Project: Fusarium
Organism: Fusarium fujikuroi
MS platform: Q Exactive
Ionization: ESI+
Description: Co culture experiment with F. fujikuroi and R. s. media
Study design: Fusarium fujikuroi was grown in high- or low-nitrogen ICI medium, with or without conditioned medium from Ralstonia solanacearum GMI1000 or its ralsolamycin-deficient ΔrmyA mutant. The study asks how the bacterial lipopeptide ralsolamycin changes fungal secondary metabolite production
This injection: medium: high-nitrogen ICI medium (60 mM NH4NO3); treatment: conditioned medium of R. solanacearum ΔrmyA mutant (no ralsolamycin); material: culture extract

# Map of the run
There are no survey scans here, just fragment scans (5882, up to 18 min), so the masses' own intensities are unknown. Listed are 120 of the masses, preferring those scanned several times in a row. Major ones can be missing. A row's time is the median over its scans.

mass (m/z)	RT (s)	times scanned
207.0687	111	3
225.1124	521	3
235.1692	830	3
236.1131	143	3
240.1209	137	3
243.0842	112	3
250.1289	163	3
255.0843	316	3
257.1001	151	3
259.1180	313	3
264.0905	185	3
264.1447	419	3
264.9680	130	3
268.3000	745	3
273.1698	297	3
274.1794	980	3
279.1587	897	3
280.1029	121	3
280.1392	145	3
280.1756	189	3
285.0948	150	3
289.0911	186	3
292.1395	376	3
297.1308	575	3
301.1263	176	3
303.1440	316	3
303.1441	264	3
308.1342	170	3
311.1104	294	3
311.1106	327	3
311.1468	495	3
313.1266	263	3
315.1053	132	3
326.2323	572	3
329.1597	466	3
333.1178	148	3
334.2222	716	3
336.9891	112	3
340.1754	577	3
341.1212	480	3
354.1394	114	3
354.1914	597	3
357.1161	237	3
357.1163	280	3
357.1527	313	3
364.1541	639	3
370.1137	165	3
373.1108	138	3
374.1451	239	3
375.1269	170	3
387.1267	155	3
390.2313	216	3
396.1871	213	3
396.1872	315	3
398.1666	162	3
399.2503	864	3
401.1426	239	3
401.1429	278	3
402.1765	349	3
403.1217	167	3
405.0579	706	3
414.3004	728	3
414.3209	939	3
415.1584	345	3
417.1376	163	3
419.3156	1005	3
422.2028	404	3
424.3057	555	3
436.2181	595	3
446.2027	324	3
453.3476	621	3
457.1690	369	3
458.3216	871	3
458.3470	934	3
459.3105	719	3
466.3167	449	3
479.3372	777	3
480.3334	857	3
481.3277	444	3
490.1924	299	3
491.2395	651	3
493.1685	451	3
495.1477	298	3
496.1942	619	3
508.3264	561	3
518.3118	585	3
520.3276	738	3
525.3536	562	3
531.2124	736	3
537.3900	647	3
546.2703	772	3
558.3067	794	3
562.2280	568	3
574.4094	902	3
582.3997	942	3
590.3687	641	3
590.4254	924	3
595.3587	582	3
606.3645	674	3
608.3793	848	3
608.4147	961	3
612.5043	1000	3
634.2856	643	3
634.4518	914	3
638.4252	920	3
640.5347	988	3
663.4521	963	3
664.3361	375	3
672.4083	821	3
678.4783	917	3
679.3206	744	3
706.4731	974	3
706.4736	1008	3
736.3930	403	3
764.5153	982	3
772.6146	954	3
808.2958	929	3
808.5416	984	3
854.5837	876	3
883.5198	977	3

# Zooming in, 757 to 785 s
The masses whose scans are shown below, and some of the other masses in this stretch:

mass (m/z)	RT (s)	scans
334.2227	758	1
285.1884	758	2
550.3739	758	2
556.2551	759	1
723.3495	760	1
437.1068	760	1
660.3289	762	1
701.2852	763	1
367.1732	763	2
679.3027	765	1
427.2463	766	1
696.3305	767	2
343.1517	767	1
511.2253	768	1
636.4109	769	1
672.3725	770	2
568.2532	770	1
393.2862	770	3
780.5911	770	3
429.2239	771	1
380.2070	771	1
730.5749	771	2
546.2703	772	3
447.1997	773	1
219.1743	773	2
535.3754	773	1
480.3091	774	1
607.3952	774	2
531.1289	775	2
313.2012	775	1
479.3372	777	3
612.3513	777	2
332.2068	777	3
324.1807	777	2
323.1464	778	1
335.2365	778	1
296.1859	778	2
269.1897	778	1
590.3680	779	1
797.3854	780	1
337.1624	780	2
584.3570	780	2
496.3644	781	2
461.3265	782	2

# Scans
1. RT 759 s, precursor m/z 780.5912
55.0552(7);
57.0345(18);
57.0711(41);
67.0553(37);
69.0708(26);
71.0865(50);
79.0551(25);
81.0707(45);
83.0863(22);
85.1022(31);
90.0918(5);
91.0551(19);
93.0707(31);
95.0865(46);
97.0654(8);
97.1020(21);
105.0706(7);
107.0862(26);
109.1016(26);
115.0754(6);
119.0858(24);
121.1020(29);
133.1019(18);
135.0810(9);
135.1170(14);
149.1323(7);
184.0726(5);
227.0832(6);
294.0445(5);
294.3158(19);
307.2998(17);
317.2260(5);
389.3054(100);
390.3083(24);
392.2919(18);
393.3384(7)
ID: Ion formula C45H83NO7P+; adduct and structure open.

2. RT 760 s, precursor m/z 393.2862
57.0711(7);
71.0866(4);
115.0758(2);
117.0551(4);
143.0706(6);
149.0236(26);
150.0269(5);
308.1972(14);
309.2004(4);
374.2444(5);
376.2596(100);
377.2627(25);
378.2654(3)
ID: Ion formula probably C21H37N4O3+.
Possible structures for C21H33N3O3 [M+NH4]+ (probability): CC(C)(C)C(=O)Nc1cc(NC(=O)C(C)(C)C)cc(NC(=O)C(C)(C)C)c1: 25%; none of these: 75%

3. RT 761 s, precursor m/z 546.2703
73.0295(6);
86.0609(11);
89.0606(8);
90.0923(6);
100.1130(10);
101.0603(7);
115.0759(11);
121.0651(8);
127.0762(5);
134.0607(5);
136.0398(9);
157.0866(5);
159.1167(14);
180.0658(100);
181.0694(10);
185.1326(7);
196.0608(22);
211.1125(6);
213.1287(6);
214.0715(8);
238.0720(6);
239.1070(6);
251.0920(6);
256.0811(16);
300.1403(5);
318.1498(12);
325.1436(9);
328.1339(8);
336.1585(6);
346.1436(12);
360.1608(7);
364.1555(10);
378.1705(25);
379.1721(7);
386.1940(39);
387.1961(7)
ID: C29H40NO9+; most likely C29H39NO9 as [M+H]+. No structure assigned.

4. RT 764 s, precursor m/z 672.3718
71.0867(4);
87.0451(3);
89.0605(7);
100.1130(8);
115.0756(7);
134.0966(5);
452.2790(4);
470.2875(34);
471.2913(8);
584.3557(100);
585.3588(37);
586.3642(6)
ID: Small ions: 100.1130 C6H14N+, 89.0605 C4H9O2+. No confident formula. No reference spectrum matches.

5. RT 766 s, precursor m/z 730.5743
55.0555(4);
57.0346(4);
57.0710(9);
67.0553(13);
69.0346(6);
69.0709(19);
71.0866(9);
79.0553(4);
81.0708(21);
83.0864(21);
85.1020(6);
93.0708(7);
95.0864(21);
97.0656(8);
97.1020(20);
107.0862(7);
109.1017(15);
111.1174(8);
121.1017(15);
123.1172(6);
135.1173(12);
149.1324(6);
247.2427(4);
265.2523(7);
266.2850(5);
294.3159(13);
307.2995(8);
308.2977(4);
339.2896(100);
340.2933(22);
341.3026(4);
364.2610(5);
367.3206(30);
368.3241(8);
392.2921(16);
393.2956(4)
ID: Ion formula C41H81NO7P+; adduct and structure open.

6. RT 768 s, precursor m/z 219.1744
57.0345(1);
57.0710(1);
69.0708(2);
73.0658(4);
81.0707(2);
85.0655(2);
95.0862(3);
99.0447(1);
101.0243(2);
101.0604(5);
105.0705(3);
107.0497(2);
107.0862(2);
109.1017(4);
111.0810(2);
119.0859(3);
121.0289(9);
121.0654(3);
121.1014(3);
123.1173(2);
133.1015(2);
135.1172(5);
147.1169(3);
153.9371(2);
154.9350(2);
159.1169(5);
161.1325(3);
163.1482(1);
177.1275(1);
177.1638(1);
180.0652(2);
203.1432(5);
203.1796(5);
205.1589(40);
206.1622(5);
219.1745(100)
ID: Ion formula C15H23O+; adduct and structure open.
Possible structures for C15H24O2 [M+H-H2O]+ (probability): 2,6-di-tert-butyl-4-methoxyphenol, COc1cc(C(C)(C)C)c(O)c(C(C)(C)C)c1: 12%; 3,5-Di-tert-butyl-4-hydroxybenzyl alcohol, CC(C)(C)c1cc(CO)cc(C(C)(C)C)c1O: 10%; none of these: 78%

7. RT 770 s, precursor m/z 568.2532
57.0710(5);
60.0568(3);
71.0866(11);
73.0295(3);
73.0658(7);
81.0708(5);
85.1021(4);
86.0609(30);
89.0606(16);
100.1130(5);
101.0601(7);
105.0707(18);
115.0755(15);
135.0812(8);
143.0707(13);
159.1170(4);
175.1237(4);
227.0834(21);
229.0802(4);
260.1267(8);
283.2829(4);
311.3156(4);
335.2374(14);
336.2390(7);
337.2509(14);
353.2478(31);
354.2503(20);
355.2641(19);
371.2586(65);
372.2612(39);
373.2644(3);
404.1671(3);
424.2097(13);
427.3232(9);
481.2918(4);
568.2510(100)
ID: Elutes with scan 3, and the two masses fit one molecule, C29H39NO9, as [M+H]+ there and [M+Na]+ here. Without that clue: Small ions: 105.0707 C8H9+, 89.0606 C4H9O2+, 86.0609 C4H8NO+, 73.0658 C4H9O+, 71.0866 C5H11+. No confident formula. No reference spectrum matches.

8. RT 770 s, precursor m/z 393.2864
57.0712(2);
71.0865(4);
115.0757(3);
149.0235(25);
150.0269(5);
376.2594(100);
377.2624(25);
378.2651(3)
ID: Ion formula probably C21H37N4O3+.
Possible structures for C21H33N3O3 [M+NH4]+ (probability): CC(C)(C)C(=O)Nc1cc(NC(=O)C(C)(C)C)cc(NC(=O)C(C)(C)C)c1: 25%; none of these: 75%

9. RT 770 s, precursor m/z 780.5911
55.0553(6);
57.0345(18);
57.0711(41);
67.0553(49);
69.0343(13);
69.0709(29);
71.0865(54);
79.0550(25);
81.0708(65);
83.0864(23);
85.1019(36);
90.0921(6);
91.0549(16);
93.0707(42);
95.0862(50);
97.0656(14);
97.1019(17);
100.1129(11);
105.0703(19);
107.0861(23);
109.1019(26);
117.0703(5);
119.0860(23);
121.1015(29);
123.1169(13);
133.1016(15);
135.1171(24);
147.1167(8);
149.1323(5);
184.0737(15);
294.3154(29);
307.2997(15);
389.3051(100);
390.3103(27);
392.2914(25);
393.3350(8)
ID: Ion formula C45H83NO7P+; adduct and structure open. Likely class: Glycerophospholipids.

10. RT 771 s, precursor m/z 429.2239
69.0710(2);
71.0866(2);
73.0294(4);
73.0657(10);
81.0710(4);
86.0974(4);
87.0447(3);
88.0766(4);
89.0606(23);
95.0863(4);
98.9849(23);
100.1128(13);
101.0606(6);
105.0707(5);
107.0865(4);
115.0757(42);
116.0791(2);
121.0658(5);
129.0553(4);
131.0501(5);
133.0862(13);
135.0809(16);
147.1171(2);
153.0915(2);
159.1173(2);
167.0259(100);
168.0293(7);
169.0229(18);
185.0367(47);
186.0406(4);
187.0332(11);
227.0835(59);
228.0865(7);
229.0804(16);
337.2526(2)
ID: Small ions: 101.0606 C5H9O2+, 100.1128 C6H14N+, 89.0606 C4H9O2+, 73.0657 C4H9O+. No confident formula. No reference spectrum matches.

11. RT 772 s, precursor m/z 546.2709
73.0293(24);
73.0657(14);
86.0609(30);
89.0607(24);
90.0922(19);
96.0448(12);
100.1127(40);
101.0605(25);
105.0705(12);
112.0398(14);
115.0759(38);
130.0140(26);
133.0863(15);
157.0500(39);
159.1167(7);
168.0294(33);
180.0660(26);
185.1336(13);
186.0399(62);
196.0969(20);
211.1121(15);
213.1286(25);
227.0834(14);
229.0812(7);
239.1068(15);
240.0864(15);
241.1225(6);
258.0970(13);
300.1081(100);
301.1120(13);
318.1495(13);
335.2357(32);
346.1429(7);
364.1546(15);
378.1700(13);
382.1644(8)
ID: C29H40NO9+; most likely C29H39NO9 as [M+H]+. No structure assigned. A better scan would help confirm this.

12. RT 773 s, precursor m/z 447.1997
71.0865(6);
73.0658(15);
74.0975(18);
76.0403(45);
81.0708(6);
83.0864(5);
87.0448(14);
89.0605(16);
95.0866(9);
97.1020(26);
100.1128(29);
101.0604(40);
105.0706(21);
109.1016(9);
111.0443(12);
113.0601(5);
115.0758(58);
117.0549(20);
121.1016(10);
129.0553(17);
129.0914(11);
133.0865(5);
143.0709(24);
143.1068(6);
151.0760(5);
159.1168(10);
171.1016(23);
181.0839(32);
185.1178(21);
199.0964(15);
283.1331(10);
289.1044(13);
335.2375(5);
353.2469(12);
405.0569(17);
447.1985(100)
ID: Small ions: 105.0706 C8H9+, 101.0604 C5H9O2+, 100.1128 C6H14N+, 97.1020 C7H13+, 76.0403 C2H6NO2+. No confident formula. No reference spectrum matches.

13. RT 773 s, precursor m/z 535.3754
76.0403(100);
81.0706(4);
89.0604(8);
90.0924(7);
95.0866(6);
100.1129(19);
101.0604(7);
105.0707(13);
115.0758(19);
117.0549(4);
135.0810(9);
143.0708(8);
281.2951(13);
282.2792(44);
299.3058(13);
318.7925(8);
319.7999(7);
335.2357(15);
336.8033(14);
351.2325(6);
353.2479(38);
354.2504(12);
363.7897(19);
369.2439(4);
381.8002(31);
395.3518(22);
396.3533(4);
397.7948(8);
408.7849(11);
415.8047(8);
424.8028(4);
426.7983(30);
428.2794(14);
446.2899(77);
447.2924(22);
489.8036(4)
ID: Ion formula probably C30H51N2O6+.

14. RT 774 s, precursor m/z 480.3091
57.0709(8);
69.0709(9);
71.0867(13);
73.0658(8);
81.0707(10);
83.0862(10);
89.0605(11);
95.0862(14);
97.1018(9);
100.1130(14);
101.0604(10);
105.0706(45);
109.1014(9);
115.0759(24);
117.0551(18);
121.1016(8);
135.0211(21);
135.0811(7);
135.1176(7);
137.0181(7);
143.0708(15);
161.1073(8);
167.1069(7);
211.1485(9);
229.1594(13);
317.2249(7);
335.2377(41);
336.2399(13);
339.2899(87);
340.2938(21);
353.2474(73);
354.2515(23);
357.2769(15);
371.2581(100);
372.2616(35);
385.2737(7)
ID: [M+H]+ of LPE 18:1, C23H46NO7P (rule-based lipid annotation). Double-bond position and branching are not determined.

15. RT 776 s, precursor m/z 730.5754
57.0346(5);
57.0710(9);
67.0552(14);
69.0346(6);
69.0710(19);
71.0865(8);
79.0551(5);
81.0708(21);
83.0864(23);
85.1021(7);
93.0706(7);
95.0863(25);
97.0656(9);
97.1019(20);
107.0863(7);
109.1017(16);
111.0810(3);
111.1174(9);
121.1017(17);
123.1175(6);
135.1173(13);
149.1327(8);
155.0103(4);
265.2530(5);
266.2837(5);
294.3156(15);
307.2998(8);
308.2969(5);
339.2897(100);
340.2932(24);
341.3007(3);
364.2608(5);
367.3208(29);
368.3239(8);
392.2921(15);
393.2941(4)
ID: Ion formula C41H81NO7P+; adduct and structure open.

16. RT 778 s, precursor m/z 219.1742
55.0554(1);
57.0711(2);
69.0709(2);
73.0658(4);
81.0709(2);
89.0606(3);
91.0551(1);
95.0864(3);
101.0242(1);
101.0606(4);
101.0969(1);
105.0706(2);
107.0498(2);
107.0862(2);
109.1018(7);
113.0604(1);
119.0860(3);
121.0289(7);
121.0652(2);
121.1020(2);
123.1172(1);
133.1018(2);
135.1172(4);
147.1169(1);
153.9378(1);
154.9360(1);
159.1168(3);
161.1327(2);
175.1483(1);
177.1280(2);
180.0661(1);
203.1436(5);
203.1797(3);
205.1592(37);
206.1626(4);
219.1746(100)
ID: Ion formula C15H23O+; adduct and structure open.
Possible structures for C15H24O2 [M+H-H2O]+ (probability): 2,6-di-tert-butyl-4-methoxyphenol, COc1cc(C(C)(C)C)c(O)c(C(C)(C)C)c1: 12%; 3,5-Di-tert-butyl-4-hydroxybenzyl alcohol, CC(C)(C)c1cc(CO)cc(C(C)(C)C)c1O: 10%; none of these: 78%

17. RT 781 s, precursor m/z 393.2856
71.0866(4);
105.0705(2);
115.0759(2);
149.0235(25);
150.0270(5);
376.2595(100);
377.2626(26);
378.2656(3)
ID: Losses from the precursor: NH3 to 376.2595. Ion formula probably C21H37N4O3+.
Possible structures for C21H33N3O3 [M+NH4]+ (probability): CC(C)(C)C(=O)Nc1cc(NC(=O)C(C)(C)C)cc(NC(=O)C(C)(C)C)c1: 25%; none of these: 75%

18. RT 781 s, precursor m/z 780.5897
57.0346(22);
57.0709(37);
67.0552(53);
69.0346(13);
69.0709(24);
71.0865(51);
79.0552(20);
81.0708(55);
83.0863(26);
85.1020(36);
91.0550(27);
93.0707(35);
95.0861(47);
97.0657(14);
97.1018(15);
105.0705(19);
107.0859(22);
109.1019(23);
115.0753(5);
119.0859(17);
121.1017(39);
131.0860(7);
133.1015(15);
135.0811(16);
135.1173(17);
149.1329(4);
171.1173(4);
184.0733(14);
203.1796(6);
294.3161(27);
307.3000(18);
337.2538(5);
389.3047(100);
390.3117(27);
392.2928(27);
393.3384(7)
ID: Ion formula C45H83NO7P+; adduct and structure open.

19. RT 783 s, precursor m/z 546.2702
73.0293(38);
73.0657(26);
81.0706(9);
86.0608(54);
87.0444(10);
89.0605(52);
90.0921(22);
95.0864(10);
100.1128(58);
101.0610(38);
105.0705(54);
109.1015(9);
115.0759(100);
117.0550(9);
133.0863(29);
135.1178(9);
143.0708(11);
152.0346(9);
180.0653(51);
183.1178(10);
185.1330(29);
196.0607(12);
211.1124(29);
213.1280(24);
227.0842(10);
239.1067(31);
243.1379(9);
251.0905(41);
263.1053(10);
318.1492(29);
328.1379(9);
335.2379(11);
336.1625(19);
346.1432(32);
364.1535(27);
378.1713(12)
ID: C29H40NO9+; most likely C29H39NO9 as [M+H]+. No structure assigned.

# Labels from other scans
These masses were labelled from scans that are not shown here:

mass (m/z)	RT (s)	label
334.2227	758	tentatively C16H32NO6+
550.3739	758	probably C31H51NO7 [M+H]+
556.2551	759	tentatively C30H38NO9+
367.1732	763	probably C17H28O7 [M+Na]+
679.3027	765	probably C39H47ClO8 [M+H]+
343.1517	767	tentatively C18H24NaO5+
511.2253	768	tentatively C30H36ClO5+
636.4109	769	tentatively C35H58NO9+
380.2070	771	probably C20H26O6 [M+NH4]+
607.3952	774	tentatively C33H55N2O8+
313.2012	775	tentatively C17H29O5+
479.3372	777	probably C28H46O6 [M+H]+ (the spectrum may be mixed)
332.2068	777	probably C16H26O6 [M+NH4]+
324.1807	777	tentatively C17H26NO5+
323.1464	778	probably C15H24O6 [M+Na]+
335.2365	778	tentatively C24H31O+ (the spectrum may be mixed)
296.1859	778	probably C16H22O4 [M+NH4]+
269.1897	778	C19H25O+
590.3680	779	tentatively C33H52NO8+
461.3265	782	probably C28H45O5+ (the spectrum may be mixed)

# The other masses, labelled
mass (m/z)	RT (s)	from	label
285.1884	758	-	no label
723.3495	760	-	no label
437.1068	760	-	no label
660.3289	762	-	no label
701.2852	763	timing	probably [M+Na]+ of the molecule that gives 679.3027 (C39H47ClO8)
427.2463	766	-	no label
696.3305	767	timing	probably [M+NH4]+ of the molecule that gives 679.3027 (C39H47ClO8)
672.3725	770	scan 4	no label
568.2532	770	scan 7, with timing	probably [M+Na]+ of the molecule that gives 546.2703 (C29H39NO9)
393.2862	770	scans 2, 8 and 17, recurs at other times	tentatively C21H37N4O3+ (perhaps background, or a peak's tail)
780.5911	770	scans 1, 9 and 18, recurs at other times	C45H83NO7P+ (perhaps background, or a peak's tail)
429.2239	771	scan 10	no label
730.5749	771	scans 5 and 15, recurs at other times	C41H81NO7P+ (perhaps background, or a peak's tail)
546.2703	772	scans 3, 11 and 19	probably C29H39NO9 [M+H]+
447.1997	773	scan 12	no label
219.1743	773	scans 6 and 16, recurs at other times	C15H23O+ (perhaps background, or a peak's tail)
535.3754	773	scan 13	tentatively C30H51N2O6+
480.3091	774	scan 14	LPE 18:1, C23H46NO7P [M+H]+
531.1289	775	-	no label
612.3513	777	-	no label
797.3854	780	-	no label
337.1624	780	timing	probably [M+Na]+ of the molecule that gives 332.2068 (C16H26O6)
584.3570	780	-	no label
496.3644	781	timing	probably [M+NH4]+ of the molecule that gives 479.3372 (C28H46O6)

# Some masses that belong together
- At 765 s, 3 masses probably come from one molecule, C39H47ClO8: 679.3027 [M+H]+, 701.2852 [M+Na]+ and 696.3305 [M+NH4]+.
- At 772 s, 2 masses probably come from one molecule, C29H39NO9: 546.2703 [M+H]+ and 568.2532 [M+Na]+.
- At 777 s, 2 masses probably come from one molecule, C28H46O6: 479.3372 [M+H]+ and 496.3644 [M+NH4]+.
- At 777 s, 2 masses probably come from one molecule, C16H26O6: 332.2068 [M+NH4]+ and 337.1624 [M+Na]+.